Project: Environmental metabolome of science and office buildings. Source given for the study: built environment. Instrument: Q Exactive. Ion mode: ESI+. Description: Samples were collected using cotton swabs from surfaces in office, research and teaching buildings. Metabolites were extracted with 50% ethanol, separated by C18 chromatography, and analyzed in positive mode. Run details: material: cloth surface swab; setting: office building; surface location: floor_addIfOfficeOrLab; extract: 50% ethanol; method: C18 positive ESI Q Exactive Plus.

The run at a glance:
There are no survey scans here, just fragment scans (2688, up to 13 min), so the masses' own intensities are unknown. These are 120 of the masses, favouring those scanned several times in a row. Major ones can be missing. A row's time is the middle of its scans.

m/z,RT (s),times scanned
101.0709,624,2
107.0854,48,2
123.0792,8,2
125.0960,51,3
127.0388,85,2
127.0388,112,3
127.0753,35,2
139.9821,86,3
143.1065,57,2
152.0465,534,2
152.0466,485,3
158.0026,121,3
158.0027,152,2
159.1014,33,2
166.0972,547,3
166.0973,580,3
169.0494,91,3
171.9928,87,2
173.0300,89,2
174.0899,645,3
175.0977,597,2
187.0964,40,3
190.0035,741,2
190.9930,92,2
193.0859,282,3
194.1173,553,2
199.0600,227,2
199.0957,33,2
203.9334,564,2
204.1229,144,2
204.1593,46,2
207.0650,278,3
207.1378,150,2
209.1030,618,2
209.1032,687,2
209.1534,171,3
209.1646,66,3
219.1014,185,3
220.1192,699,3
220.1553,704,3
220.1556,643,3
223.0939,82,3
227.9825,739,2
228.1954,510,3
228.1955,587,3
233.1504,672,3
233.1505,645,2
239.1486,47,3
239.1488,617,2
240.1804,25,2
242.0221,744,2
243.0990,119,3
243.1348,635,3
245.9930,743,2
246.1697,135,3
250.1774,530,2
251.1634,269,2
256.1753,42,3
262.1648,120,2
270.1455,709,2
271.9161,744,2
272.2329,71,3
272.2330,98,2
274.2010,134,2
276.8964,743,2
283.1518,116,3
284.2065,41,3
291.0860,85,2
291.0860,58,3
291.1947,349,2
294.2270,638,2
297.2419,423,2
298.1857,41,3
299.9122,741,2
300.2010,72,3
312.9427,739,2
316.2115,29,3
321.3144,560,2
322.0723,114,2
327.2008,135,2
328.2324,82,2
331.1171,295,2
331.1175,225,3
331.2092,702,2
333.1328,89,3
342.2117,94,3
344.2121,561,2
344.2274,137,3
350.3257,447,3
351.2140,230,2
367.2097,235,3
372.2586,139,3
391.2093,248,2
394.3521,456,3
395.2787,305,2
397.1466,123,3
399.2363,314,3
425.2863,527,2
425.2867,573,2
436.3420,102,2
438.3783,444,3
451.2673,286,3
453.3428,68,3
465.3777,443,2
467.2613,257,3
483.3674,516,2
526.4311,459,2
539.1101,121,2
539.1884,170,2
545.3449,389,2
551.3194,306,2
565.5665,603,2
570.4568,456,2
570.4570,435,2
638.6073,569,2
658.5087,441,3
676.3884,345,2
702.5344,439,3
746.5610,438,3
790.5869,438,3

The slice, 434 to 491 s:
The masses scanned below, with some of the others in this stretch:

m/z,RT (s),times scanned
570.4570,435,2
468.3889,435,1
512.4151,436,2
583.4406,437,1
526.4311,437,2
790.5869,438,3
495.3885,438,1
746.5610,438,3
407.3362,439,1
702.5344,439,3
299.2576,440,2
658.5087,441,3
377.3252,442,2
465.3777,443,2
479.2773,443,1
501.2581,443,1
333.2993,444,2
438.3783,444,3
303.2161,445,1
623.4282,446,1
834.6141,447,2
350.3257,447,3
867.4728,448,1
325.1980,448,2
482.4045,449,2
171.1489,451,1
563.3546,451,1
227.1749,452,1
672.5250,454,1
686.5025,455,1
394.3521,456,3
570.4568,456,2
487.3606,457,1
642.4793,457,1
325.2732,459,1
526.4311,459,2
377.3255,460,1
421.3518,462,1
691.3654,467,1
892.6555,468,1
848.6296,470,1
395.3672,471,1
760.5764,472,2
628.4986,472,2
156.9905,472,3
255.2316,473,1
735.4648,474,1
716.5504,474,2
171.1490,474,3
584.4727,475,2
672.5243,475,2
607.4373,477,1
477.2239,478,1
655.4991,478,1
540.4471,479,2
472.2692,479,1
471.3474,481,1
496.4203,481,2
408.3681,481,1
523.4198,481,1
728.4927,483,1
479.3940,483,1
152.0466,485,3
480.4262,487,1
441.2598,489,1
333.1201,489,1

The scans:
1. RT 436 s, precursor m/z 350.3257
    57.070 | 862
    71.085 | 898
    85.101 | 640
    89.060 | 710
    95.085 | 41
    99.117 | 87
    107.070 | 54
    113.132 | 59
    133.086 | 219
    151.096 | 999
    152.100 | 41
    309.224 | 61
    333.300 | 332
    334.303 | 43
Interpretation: Tentatively 2-[2-(2-tridecoxyethoxy)ethoxy]ethanol, CCCCCCCCCCCCCOCCOCCOCCO or a related isomer (C19H40O4, [M+NH4]+). Estimated probability 0.58.
Assigned peaks:
333.300 C19H41O4+ (loss of NH3)
151.096 C6H15O4+
113.132 C8H17+
107.070 C4H11O3+
99.117 C7H15+
95.085 C7H11+
85.101 C6H13+
71.085 C5H11+
57.070 C4H9+

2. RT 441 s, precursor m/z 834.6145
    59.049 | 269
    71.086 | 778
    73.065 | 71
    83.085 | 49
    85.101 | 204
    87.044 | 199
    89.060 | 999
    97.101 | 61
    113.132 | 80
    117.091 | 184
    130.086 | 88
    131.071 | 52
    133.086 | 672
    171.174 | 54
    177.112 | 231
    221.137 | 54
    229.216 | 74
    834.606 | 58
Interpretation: Tentatively CCCCCCCCCCCCCOCCOCCOCCOCCOCCOCCOCCOCCOCCOCCOCCOCCOCCOCCO or a related isomer (C41H84O15, [M+NH4]+). Estimated probability 0.52. Likely class: Organooxygen compounds.
Assigned peaks:
834.606 C41H88NO15+ precursor
229.216 C14H29O2+
221.137 C10H21O5+
177.112 C8H17O4+
171.174 C11H23O+
133.086 C6H13O3+
131.071 C6H11O3+
117.091 C6H13O2+
113.132 C8H17+
97.101 C7H13+
89.060 C4H9O2+
87.044 C4H7O2+
85.101 C6H13+
83.085 C6H11+
73.065 C4H9O+
71.086 C5H11+
59.049 C3H7O+
Candidates for C41H84O15 [M+NH4]+, with the chance of each:
CCCCCCCCCCCCCOCCOCCOCCOCCOCCOCCOCCOCCOCCOCCOCCOCCOCCOCCO: 0.15
CCCCCCCCCCOCC(C)OCC(C)OCC(C)OCCOCCOCCOCCOCCOCCOCCOCCOCCOCCOCCO (in silico): 0.10
not listed: 0.75

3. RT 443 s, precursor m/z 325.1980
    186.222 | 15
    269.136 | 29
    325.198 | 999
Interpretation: Tentative composition C16H30NaO5+. This scan alone may not settle the call. Estimated probability 0.82.
Assigned peaks:
325.198 C16H30NaO5+ precursor
269.136 C12H22NaO5+ (loss of C4H8)
Candidates for C16H30O5 [M+Na]+, with the chance of each:
dibutyl 2-butoxybutanedioate, CCCCOC(=O)CC(OCCCC)C(=O)OCCCC: 0.29
10-(2-butoxyethoxy)-10-oxodecanoic acid, CCCCOCCOC(=O)CCCCCCCCC(=O)O: 0.05
not listed: 0.66

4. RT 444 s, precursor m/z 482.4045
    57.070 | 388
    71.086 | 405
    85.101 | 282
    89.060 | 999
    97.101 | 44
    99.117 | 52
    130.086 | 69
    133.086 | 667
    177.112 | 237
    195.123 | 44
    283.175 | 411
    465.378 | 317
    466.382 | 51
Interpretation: Likely formula C25H52O7 ([M+NH4]+, ion C25H56NO7+). Estimated probability 0.84. Likely class: Organooxygen compounds. This scan alone may not settle the call.
Assigned peaks:
465.378 C25H53O7+ (loss of NH3)
283.175 C12H27O7+
195.123 C8H19O5+
99.117 C7H15+
97.101 C7H13+
85.101 C6H13+
71.086 C5H11+
57.070 C4H9+
Candidates for C25H52O7 [M+NH4]+, with the chance of each:
CCCCCCCCCCCCCOCCOCCOCCOCCOCCOCCO: 0.22
CCCCCCCCCCCC(C)OCCOCCOCCOCCOCCOCCO (in silico): 0.06
not listed: 0.72

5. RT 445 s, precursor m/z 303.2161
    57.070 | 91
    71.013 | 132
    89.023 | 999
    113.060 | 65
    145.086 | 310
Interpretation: Tentatively dibutyl 2-butoxybutanedioate, CCCCOC(=O)CC(OCCCC)C(=O)OCCCC (C16H30O5, [M+H]+). Estimated probability 0.60.
Assigned peaks:
145.086 C7H13O3+
113.060 C6H9O2+
89.023 C3H5O3+
71.013 C3H3O2+
57.070 C4H9+
Candidates for C16H30O5 [M+H]+, with the chance of each:
dibutyl 2-butoxybutanedioate, CCCCOC(=O)CC(OCCCC)C(=O)OCCCC: 0.60
bis(2-methylpropyl) 2-(2-methylpropoxy)butanedioate, CC(C)COC(=O)CC(OCC(C)C)C(=O)OCC(C)C: 0.09
not listed: 0.31

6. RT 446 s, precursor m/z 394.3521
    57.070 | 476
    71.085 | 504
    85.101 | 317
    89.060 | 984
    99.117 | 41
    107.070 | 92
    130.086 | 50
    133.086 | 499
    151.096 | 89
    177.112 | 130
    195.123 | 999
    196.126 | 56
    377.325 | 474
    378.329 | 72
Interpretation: Likely formula C21H44O5 ([M+NH4]+, ion C21H48NO5+). Estimated probability 0.99.
Assigned peaks:
377.325 C21H45O5+ (loss of NH3)
195.123 C8H19O5+
151.096 C6H15O4+
107.070 C4H11O3+
99.117 C7H15+
85.101 C6H13+
71.085 C5H11+
57.070 C4H9+

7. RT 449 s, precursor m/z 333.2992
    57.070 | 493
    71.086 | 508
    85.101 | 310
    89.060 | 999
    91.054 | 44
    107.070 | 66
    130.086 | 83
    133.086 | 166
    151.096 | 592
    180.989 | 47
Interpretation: This mass peaks at the same time as that of scan 1, and together they fit one molecule, C19H40O4, as [M+NH4]+ there and [M+H]+ here. Tentatively 2-[2-(2-tridecoxyethoxy)ethoxy]ethanol, CCCCCCCCCCCCCOCCOCCOCCO or a related isomer (C19H40O4, [M+H]+). Estimated probability 0.65.
Assigned peaks:
151.096 C6H15O4+
107.070 C4H11O3+
91.054 C7H7+
85.101 C6H13+
71.086 C5H11+
57.070 C4H9+

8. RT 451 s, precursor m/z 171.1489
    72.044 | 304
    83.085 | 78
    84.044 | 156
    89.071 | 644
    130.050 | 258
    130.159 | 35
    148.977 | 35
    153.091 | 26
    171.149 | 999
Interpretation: Likely formula C9H18N2O ([M+H]+, ion C9H19N2O+). Estimated probability 0.92.
Assigned peaks:
171.149 C9H19N2O+ precursor
89.071 C3H9N2O+ (loss of C6H10)
84.044 C4H6NO+ (loss of C5H13N)
83.085 C6H11+ (loss of C3H8N2O)
72.044 C3H6NO+ (loss of C6H13N)
Candidates for C9H18N2O [M+H]+, with the chance of each:
3-Cyclohexyl-1,1-dimethylurea, CN(C)C(=O)NC1CCCCC1: 0.14
not listed: 0.86

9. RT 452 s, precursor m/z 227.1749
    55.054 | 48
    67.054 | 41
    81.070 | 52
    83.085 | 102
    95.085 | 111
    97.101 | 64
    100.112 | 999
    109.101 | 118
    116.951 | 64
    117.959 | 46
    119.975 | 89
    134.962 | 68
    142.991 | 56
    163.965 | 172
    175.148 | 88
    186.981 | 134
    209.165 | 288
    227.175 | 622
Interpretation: Tentative composition C12H23N2O2+. Estimated probability 0.83.
Assigned peaks:
227.175 C12H23N2O2+ precursor
209.165 C12H21N2O+ (loss of H2O)
109.101 C8H13+
100.112 C6H14N+
97.101 C7H13+
95.085 C7H11+
83.085 C6H11+
81.070 C6H9+
67.054 C5H7+
55.054 C4H7+

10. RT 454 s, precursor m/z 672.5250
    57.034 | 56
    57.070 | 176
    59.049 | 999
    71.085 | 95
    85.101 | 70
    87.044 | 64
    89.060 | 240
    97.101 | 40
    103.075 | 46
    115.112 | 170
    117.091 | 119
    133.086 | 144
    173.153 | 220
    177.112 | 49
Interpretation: Likely formula C34H70O11 ([M+NH4]+, ion C34H74NO11+). Estimated probability 0.96.
Assigned peaks:
177.112 C8H17O4+
173.153 C10H21O2+
133.086 C6H13O3+
117.091 C6H13O2+
115.112 C7H15O+
103.075 C5H11O2+
97.101 C7H13+
89.060 C4H9O2+
87.044 C4H7O2+
85.101 C6H13+
71.085 C5H11+
59.049 C3H7O+
57.070 C4H9+
57.034 C3H5O+
Candidates for C34H70O11 [M+NH4]+, with the chance of each:
CCCCOC(C)COC(C)COC(C)COC(C)COC(C)COC(C)COC(C)COC(C)COC(C)COC(C)CO: 0.20
CCCCOCC(C)OCC(C)OCC(C)OCC(C)OCC(C)OCC(C)OCC(C)OCC(C)OCC(C)OCC(C)O (in silico): 0.18
not listed: 0.62

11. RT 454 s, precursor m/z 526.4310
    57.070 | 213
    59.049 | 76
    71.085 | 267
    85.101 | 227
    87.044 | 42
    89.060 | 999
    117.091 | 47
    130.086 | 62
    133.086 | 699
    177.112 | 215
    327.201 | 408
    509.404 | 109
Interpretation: Tentatively CCCCCCCCCCCCCOCCOCCOCCOCCOCCOCCOCCO or a related isomer (C27H56O8, [M+NH4]+). Estimated probability 0.68.
Assigned peaks:
509.404 C27H57O8+ (loss of NH3)
327.201 C14H31O8+
117.091 C6H13O2+
87.044 C4H7O2+
85.101 C6H13+
71.085 C5H11+
59.049 C3H7O+
57.070 C4H9+

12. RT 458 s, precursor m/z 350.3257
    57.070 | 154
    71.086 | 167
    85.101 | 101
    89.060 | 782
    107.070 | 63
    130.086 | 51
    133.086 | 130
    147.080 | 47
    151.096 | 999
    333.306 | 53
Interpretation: Tentatively 2-[2-(2-tridecoxyethoxy)ethoxy]ethanol, CCCCCCCCCCCCCOCCOCCOCCO or a related isomer (C19H40O4, [M+NH4]+). Estimated probability 0.58.
Assigned peaks:
151.096 C6H15O4+
107.070 C4H11O3+
85.101 C6H13+
71.086 C5H11+
57.070 C4H9+

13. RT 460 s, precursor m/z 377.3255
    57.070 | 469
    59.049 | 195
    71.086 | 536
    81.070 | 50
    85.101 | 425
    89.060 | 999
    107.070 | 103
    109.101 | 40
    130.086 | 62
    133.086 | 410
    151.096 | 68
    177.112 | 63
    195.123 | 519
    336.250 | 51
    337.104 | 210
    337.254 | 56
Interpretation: This mass peaks at the same time as that of scan 6, and the two masses fit one molecule, C21H44O5, as [M+NH4]+ there and [M+H]+ here. That would make the ion C21H45O5+.
Assigned peaks:
195.123 C8H19O5+
151.096 C6H15O4+
109.101 C8H13+
107.070 C4H11O3+
85.101 C6H13+
81.070 C6H9+
71.086 C5H11+
59.049 C3H7O+
57.070 C4H9+

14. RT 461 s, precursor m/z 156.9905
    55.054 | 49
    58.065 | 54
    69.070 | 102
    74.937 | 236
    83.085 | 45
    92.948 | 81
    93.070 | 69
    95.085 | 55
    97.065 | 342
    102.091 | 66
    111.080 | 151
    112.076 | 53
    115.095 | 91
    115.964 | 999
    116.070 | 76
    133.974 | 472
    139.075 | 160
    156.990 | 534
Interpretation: Likely inorganic or metal-containing ion. This scan alone may not settle the call. Estimated probability 0.78.

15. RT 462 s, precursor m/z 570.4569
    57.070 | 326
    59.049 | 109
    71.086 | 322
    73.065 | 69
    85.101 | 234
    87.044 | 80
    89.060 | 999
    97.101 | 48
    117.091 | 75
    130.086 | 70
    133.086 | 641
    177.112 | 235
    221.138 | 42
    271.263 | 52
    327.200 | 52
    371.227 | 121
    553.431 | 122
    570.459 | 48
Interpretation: Ion formula C29H64NO9+; adduct and structure open. Estimated probability 1.00. Likely class: Organooxygen compounds.
Assigned peaks:
570.459 C29H64NO9+ precursor
553.431 C29H61O9+ (loss of NH3)
371.227 C16H35O9+
327.200 C14H31O8+
271.263 C17H35O2+
221.138 C10H21O5+
177.112 C8H17O4+
133.086 C6H13O3+
117.091 C6H13O2+
97.101 C7H13+
89.060 C4H9O2+
87.044 C4H7O2+
85.101 C6H13+
73.065 C4H9O+
71.086 C5H11+
59.049 C3H7O+
57.070 C4H9+

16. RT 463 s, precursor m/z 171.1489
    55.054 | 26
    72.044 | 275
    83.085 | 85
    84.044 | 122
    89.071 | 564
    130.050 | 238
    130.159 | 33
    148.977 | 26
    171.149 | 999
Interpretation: Likely formula C9H18N2O ([M+H]+, ion C9H19N2O+). Estimated probability 0.92.
Assigned peaks:
171.149 C9H19N2O+ precursor
89.071 C3H9N2O+ (loss of C6H10)
84.044 C4H6NO+ (loss of C5H13N)
83.085 C6H11+ (loss of C3H8N2O)
72.044 C3H6NO+ (loss of C6H13N)
55.054 C4H7+
Candidates for C9H18N2O [M+H]+, with the chance of each:
3-Cyclohexyl-1,1-dimethylurea, CN(C)C(=O)NC1CCCCC1: 0.14
not listed: 0.86

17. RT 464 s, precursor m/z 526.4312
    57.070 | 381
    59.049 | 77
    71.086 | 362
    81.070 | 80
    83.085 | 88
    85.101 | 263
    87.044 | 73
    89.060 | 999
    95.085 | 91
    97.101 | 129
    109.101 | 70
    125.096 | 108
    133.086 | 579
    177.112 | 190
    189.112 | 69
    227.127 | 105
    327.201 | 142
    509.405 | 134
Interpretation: Likely formula C27H56O8 ([M+NH4]+, ion C27H60NO8+). Estimated probability 0.95. Likely class: Organooxygen compounds.
Assigned peaks:
509.405 C27H57O8+ (loss of NH3)
327.201 C14H31O8+
227.127 C12H19O4+
189.112 C9H17O4+
125.096 C8H13O+
109.101 C8H13+
97.101 C7H13+
95.085 C7H11+
87.044 C4H7O2+
85.101 C6H13+
83.085 C6H11+
81.070 C6H9+
71.086 C5H11+
59.049 C3H7O+
57.070 C4H9+

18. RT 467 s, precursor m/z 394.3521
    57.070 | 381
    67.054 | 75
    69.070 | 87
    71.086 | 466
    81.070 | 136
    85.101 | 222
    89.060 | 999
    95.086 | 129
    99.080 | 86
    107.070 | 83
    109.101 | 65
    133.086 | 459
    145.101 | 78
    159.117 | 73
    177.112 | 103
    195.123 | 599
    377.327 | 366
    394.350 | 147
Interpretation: Likely formula C21H44O5 ([M+NH4]+, ion C21H48NO5+). Estimated probability 0.95.
Assigned peaks:
394.350 C21H48NO5+ precursor
195.123 C8H19O5+
159.117 C12H15+
145.101 C11H13+
109.101 C8H13+
107.070 C4H11O3+
99.080 C6H11O+
95.086 C7H11+
85.101 C6H13+
81.070 C6H9+
71.086 C5H11+
69.070 C5H9+
67.054 C5H7+
57.070 C4H9+

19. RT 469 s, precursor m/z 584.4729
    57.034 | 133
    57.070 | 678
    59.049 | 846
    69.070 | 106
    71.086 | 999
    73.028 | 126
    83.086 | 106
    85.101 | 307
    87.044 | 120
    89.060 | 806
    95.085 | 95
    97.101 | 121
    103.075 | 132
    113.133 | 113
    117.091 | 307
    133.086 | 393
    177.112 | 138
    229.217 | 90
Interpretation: Likely formula C30H62O9 ([M+NH4]+, ion C30H66NO9+). Estimated probability 0.92.
Assigned peaks:
229.217 C14H29O2+
177.112 C8H17O4+
133.086 C6H13O3+
117.091 C6H13O2+
113.133 C8H17+
103.075 C5H11O2+
97.101 C7H13+
95.085 C7H11+
89.060 C4H9O2+
87.044 C4H7O2+
85.101 C6H13+
83.086 C6H11+
73.028 C3H5O2+
71.086 C5H11+
69.070 C5H9+
59.049 C3H7O+
57.070 C4H9+
57.034 C3H5O+
Candidates for C30H62O9 [M+NH4]+, with the chance of each:
CCCCCCCCCCOCC(C)OCC(C)OCC(C)OCC(C)OCCOCCOCCOCCO (in silico): 0.22
not listed: 0.78

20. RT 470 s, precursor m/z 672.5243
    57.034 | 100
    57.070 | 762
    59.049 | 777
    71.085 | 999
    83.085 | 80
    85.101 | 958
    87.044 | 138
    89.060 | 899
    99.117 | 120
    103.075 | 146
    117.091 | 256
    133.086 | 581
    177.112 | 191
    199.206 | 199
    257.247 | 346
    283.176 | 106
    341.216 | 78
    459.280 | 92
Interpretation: Likely formula C34H70O11 ([M+NH4]+, ion C34H74NO11+). Estimated probability 0.97. Likely class: Organooxygen compounds.
Assigned peaks:
459.280 C20H43O11+
341.216 C15H33O8+
283.176 C12H27O7+
257.247 C16H33O2+
199.206 C13H27O+
177.112 C8H17O4+
133.086 C6H13O3+
117.091 C6H13O2+
103.075 C5H11O2+
99.117 C7H15+
89.060 C4H9O2+
87.044 C4H7O2+
85.101 C6H13+
83.085 C6H11+
71.085 C5H11+
59.049 C3H7O+
57.070 C4H9+
57.034 C3H5O+
Candidates for C34H70O11 [M+NH4]+, with the chance of each:
CCCCCCCCCCOCC(C)OCC(C)OCC(C)OCC(C)OCCOCCOCCOCCOCCOCCO (in silico): 0.15
not listed: 0.85

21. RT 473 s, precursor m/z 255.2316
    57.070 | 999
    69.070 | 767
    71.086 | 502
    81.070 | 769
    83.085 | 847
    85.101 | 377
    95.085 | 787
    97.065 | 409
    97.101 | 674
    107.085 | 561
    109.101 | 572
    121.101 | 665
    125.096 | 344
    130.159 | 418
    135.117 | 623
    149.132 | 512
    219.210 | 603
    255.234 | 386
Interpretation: Ion formula C16H31O2+; adduct and structure open. Estimated probability 1.00.
Assigned peaks:
255.234 C16H31O2+ precursor
219.210 C16H27+ (loss of 2 H2O)
135.117 C10H15+
125.096 C8H13O+
121.101 C9H13+
109.101 C8H13+
107.085 C8H11+
97.101 C7H13+
97.065 C6H9O+
95.085 C7H11+
85.101 C6H13+
83.085 C6H11+
81.070 C6H9+
71.086 C5H11+
69.070 C5H9+
57.070 C4H9+

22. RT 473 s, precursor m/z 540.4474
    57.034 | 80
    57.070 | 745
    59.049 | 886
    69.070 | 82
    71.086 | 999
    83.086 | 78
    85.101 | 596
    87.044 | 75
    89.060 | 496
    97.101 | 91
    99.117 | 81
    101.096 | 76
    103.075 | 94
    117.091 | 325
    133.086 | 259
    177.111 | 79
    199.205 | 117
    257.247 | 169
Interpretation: Likely formula C28H58O8 ([M+NH4]+, ion C28H62NO8+). Estimated probability 0.93.
Assigned peaks:
257.247 C16H33O2+
199.205 C13H27O+
117.091 C6H13O2+
103.075 C5H11O2+
101.096 C6H13O+
99.117 C7H15+
97.101 C7H13+
87.044 C4H7O2+
85.101 C6H13+
83.086 C6H11+
71.086 C5H11+
69.070 C5H9+
59.049 C3H7O+
57.070 C4H9+
57.034 C3H5O+
Candidates for C28H58O8 [M+NH4]+, with the chance of each:
CCCCCCCCCCOCC(C)OCC(C)OCC(C)OCC(C)OCCOCCOCCO (in silico): 0.22
not listed: 0.78

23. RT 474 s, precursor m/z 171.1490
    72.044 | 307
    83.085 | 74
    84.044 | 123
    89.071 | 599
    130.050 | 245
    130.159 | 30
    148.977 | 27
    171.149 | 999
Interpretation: Likely formula C9H18N2O ([M+H]+, ion C9H19N2O+). Estimated probability 0.93.
Assigned peaks:
171.149 C9H19N2O+ precursor
89.071 C3H9N2O+ (loss of C6H10)
84.044 C4H6NO+ (loss of C5H13N)
83.085 C6H11+ (loss of C3H8N2O)
72.044 C3H6NO+ (loss of C6H13N)
Candidates for C9H18N2O [M+H]+, with the chance of each:
3-Cyclohexyl-1,1-dimethylurea, CN(C)C(=O)NC1CCCCC1: 0.14
not listed: 0.86

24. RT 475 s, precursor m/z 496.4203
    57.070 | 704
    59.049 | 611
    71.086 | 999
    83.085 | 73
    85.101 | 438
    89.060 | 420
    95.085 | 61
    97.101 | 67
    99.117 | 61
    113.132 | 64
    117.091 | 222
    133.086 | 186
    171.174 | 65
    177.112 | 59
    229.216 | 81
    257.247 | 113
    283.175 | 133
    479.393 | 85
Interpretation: Likely formula C26H54O7 ([M+NH4]+, ion C26H58NO7+). Estimated probability 0.98.
Assigned peaks:
479.393 C26H55O7+ (loss of NH3)
283.175 C12H27O7+
257.247 C16H33O2+
229.216 C14H29O2+
171.174 C11H23O+
117.091 C6H13O2+
113.132 C8H17+
99.117 C7H15+
97.101 C7H13+
95.085 C7H11+
85.101 C6H13+
83.085 C6H11+
71.086 C5H11+
59.049 C3H7O+
57.070 C4H9+

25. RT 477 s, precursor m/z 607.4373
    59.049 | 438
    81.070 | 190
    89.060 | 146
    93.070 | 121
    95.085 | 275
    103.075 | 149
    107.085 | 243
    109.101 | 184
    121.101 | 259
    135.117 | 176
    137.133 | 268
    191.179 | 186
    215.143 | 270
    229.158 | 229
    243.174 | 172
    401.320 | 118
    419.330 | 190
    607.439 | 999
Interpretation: Low-mass fragments fit 137.133 C10H17+, 135.117 C10H15+, 121.101 C9H13+, 109.101 C8H13+, 107.085 C8H11+, 103.075 C5H11O2+, 95.085 C7H11+, 93.070 C7H9+, 89.060 C4H9O2+, 81.070 C6H9+, 59.049 C3H7O+. Possible markers: 89.060 (polyethylene glycol unit). No confident formula. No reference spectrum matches.

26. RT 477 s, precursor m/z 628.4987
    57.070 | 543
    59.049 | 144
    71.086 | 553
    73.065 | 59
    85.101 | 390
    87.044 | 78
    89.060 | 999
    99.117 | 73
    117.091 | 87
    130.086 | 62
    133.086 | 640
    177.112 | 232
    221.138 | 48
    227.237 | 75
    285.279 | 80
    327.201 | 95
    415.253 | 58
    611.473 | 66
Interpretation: Ion formula C32H70NO10+; adduct and structure open. Estimated probability 0.99. Likely class: Organooxygen compounds.
Assigned peaks:
611.473 C32H67O10+ (loss of NH3)
415.253 C18H39O10+
327.201 C14H31O8+
285.279 C18H37O2+
227.237 C15H31O+
221.138 C10H21O5+
177.112 C8H17O4+
133.086 C6H13O3+
117.091 C6H13O2+
99.117 C7H15+
89.060 C4H9O2+
87.044 C4H7O2+
85.101 C6H13+
73.065 C4H9O+
71.086 C5H11+
59.049 C3H7O+
57.070 C4H9+

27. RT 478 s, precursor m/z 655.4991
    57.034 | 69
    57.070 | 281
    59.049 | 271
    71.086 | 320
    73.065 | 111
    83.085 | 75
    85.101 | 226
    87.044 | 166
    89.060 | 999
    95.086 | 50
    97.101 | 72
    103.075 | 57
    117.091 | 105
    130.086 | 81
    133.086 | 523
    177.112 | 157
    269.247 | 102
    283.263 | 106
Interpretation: Elutes with scan 20, and together they fit one molecule, C34H70O11, as [M+NH4]+ there and [M+H]+ here. Tentatively CCCCCCCCCCCCCCOCCOCCOCCOCCOCCOCCOCCOCCOCCOCCO or a related isomer (C34H70O11, [M+H]+). Estimated probability 0.64. Likely class: Organooxygen compounds.
Assigned peaks:
283.263 C18H35O2+
269.247 C17H33O2+
177.112 C8H17O4+
133.086 C6H13O3+
117.091 C6H13O2+
103.075 C5H11O2+
97.101 C7H13+
95.086 C7H11+
89.060 C4H9O2+
87.044 C4H7O2+
85.101 C6H13+
83.085 C6H11+
73.065 C4H9O+
71.086 C5H11+
59.049 C3H7O+
57.070 C4H9+
57.034 C3H5O+

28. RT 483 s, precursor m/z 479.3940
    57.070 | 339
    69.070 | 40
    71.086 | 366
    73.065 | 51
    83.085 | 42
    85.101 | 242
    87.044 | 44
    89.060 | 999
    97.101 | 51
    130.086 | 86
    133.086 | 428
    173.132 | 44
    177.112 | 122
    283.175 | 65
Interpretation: Comes out with scan 24, and together they fit one molecule, C26H54O7, as [M+NH4]+ there and [M+H]+ here. Tentatively 3,6,9,12,15,18-Hexaoxadotriacontan-1-ol, CCCCCCCCCCCCCCOCCOCCOCCOCCOCCOCCO or a related isomer (C26H54O7, [M+H]+). Estimated probability 0.66. Likely class: Organooxygen compounds.
Assigned peaks:
283.175 C12H27O7+
173.132 C13H17+
97.101 C7H13+
87.044 C4H7O2+
85.101 C6H13+
83.085 C6H11+
73.065 C4H9O+
71.086 C5H11+
69.070 C5H9+
57.070 C4H9+

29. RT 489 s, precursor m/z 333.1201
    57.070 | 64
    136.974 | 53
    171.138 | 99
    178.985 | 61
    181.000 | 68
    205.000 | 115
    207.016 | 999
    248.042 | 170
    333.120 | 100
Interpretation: Low-mass fragments fit 171.138 C10H19O2+, 57.070 C4H9+. No confident formula. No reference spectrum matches.

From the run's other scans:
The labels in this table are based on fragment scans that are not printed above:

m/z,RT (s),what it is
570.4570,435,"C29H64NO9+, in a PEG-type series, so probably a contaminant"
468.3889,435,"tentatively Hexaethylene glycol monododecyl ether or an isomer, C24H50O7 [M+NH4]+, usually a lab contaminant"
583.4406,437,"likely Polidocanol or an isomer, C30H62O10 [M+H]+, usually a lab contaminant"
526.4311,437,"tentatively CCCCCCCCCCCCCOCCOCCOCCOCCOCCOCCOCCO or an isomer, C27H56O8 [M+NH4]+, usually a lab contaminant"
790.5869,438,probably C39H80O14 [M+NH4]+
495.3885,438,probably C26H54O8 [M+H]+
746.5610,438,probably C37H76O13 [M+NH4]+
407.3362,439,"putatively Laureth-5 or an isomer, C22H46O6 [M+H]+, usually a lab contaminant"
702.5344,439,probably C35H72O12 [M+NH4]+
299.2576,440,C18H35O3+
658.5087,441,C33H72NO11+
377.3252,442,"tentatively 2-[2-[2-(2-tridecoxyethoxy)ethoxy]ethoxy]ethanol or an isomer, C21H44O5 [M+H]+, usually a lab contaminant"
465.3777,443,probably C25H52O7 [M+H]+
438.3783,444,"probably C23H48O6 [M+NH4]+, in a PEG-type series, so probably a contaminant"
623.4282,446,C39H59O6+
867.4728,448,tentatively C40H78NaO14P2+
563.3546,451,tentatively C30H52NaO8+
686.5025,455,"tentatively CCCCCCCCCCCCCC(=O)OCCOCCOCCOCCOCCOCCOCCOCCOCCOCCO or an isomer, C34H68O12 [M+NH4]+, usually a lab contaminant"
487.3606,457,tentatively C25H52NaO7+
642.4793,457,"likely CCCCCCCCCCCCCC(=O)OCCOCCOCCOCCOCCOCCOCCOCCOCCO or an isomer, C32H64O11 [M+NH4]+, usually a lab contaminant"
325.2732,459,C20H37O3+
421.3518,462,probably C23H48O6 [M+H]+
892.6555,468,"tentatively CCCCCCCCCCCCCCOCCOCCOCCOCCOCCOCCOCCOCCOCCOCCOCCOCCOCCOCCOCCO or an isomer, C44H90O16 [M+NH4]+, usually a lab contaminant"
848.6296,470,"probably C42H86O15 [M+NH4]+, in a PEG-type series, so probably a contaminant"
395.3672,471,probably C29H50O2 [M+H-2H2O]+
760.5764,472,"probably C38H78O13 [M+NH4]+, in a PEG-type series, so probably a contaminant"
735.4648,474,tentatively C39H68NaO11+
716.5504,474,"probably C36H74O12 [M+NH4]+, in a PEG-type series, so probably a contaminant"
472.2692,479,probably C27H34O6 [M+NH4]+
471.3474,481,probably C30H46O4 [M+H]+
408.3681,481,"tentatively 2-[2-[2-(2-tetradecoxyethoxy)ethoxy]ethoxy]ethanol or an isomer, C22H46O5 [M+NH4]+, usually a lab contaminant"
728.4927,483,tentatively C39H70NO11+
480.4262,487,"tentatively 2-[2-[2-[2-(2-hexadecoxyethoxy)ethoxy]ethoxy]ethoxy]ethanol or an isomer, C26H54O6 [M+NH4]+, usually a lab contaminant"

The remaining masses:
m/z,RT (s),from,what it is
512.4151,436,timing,probably [M+NH4]+ of the molecule that gives 495.3885 (C26H54O8)
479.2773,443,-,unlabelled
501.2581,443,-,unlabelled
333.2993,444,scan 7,"tentatively 2-[2-(2-tridecoxyethoxy)ethoxy]ethanol or an isomer, C19H40O4 [M+H]+, usually a lab contaminant"
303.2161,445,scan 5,"tentatively dibutyl 2-butoxybutanedioate, C16H30O5 [M+H]+, usually a lab contaminant"
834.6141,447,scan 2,"tentatively CCCCCCCCCCCCCOCCOCCOCCOCCOCCOCCOCCOCCOCCOCCOCCOCCOCCOCCO or an isomer, C41H84O15 [M+NH4]+, usually a lab contaminant"
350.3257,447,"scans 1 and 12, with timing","probably [M+NH4]+ of the molecule that gives 333.2993 (tentatively 2-[2-(2-tridecoxyethoxy)ethoxy]ethanol or an isomer), usually a lab contaminant"
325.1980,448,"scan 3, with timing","probably [M+Na]+ of the molecule that gives 303.2161 (tentatively dibutyl 2-butoxybutanedioate), usually a lab contaminant"
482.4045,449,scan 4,"probably C25H52O7 [M+NH4]+, in a PEG-type series, so probably a contaminant"
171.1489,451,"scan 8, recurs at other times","probably C9H18N2O [M+H]+ (perhaps background, or a peak's tail)"
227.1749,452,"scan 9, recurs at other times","tentatively C12H23N2O2+ (perhaps background, or a peak's tail)"
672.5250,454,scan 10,"probably C34H70O11 [M+NH4]+, in a PEG-type series, so probably a contaminant"
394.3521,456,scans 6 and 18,"probably C21H44O5 [M+NH4]+, in a PEG-type series, so probably a contaminant"
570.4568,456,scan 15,"C29H64NO9+, in a PEG-type series, so probably a contaminant"
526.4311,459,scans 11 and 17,"tentatively CCCCCCCCCCCCCOCCOCCOCCOCCOCCOCCOCCO or an isomer, C27H56O8 [M+NH4]+, usually a lab contaminant"
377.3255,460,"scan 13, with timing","probably [M+H]+ of the molecule that gives 394.3521 (C21H44O5), in a PEG-type series, so probably a contaminant"
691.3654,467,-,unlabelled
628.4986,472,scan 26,"C32H70NO10+, in a PEG-type series, so probably a contaminant"
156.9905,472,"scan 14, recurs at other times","probably an inorganic or metal-containing ion (perhaps background, or a peak's tail)"
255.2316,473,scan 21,C16H31O2+
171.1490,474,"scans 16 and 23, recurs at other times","probably C9H18N2O [M+H]+ (perhaps background, or a peak's tail)"
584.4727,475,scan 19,"probably C30H62O9 [M+NH4]+, in a PEG-type series, so probably a contaminant"
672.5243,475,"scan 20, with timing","probably [M+NH4]+ of the molecule that gives 655.4991 (C34H70O11), usually a lab contaminant"
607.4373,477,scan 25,unlabelled
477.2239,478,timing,probably [M+Na]+ of the molecule that gives 472.2692 (C27H34O6)
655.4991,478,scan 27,"tentatively CCCCCCCCCCCCCCOCCOCCOCCOCCOCCOCCOCCOCCOCCOCCO or an isomer, C34H70O11 [M+H]+, usually a lab contaminant"
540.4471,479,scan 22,"probably C28H58O8 [M+NH4]+, in a PEG-type series, so probably a contaminant"
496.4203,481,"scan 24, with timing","probably [M+NH4]+ of the molecule that gives 479.3940 (tentatively 3,6,9,12,15,18-Hexaoxadotriacontan-1-ol or an isomer), usually a lab contaminant"
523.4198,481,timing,"probably [M+H]+ of the molecule that gives 540.4471 (C28H58O8), in a PEG-type series, so probably a contaminant"
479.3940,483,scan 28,"tentatively 3,6,9,12,15,18-Hexaoxadotriacontan-1-ol or an isomer, C26H54O7 [M+H]+, usually a lab contaminant"
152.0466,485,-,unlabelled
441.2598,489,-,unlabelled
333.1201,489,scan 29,unlabelled

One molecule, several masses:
- At 438 s, 2 masses probably come from one molecule, C26H54O8: 495.3885 [M+H]+ and 512.4151 [M+NH4]+.
- At 444 s, 2 masses probably come from one molecule, tentatively 2-[2-(2-tridecoxyethoxy)ethoxy]ethanol or an isomer (C19H40O4), usually a lab contaminant: 333.2993 [M+H]+ and 350.3257 [M+NH4]+.
- At 445 s, 2 masses probably come from one molecule, tentatively dibutyl 2-butoxybutanedioate (C16H30O5), usually a lab contaminant: 303.2161 [M+H]+ and 325.1980 [M+Na]+.
- At 456 s, 2 masses probably come from one molecule, C21H44O5, in a PEG-type series, so probably a contaminant: 394.3521 [M+NH4]+ and 377.3255 [M+H]+.
- At 478 s, 2 masses probably come from one molecule, tentatively CCCCCCCCCCCCCCOCCOCCOCCOCCOCCOCCOCCOCCOCCOCCO or an isomer (C34H70O11), usually a lab contaminant: 655.4991 [M+H]+ and 672.5243 [M+NH4]+.
- At 479 s, 2 masses probably come from one molecule, C28H58O8, in a PEG-type series, so probably a contaminant: 540.4471 [M+NH4]+ and 523.4198 [M+H]+.
- At 479 s, 2 masses probably come from one molecule, C27H34O6: 472.2692 [M+NH4]+ and 477.2239 [M+Na]+.
- At 483 s, 2 masses probably come from one molecule, tentatively 3,6,9,12,15,18-Hexaoxadotriacontan-1-ol or an isomer (C26H54O7), usually a lab contaminant: 479.3940 [M+H]+ and 496.4203 [M+NH4]+.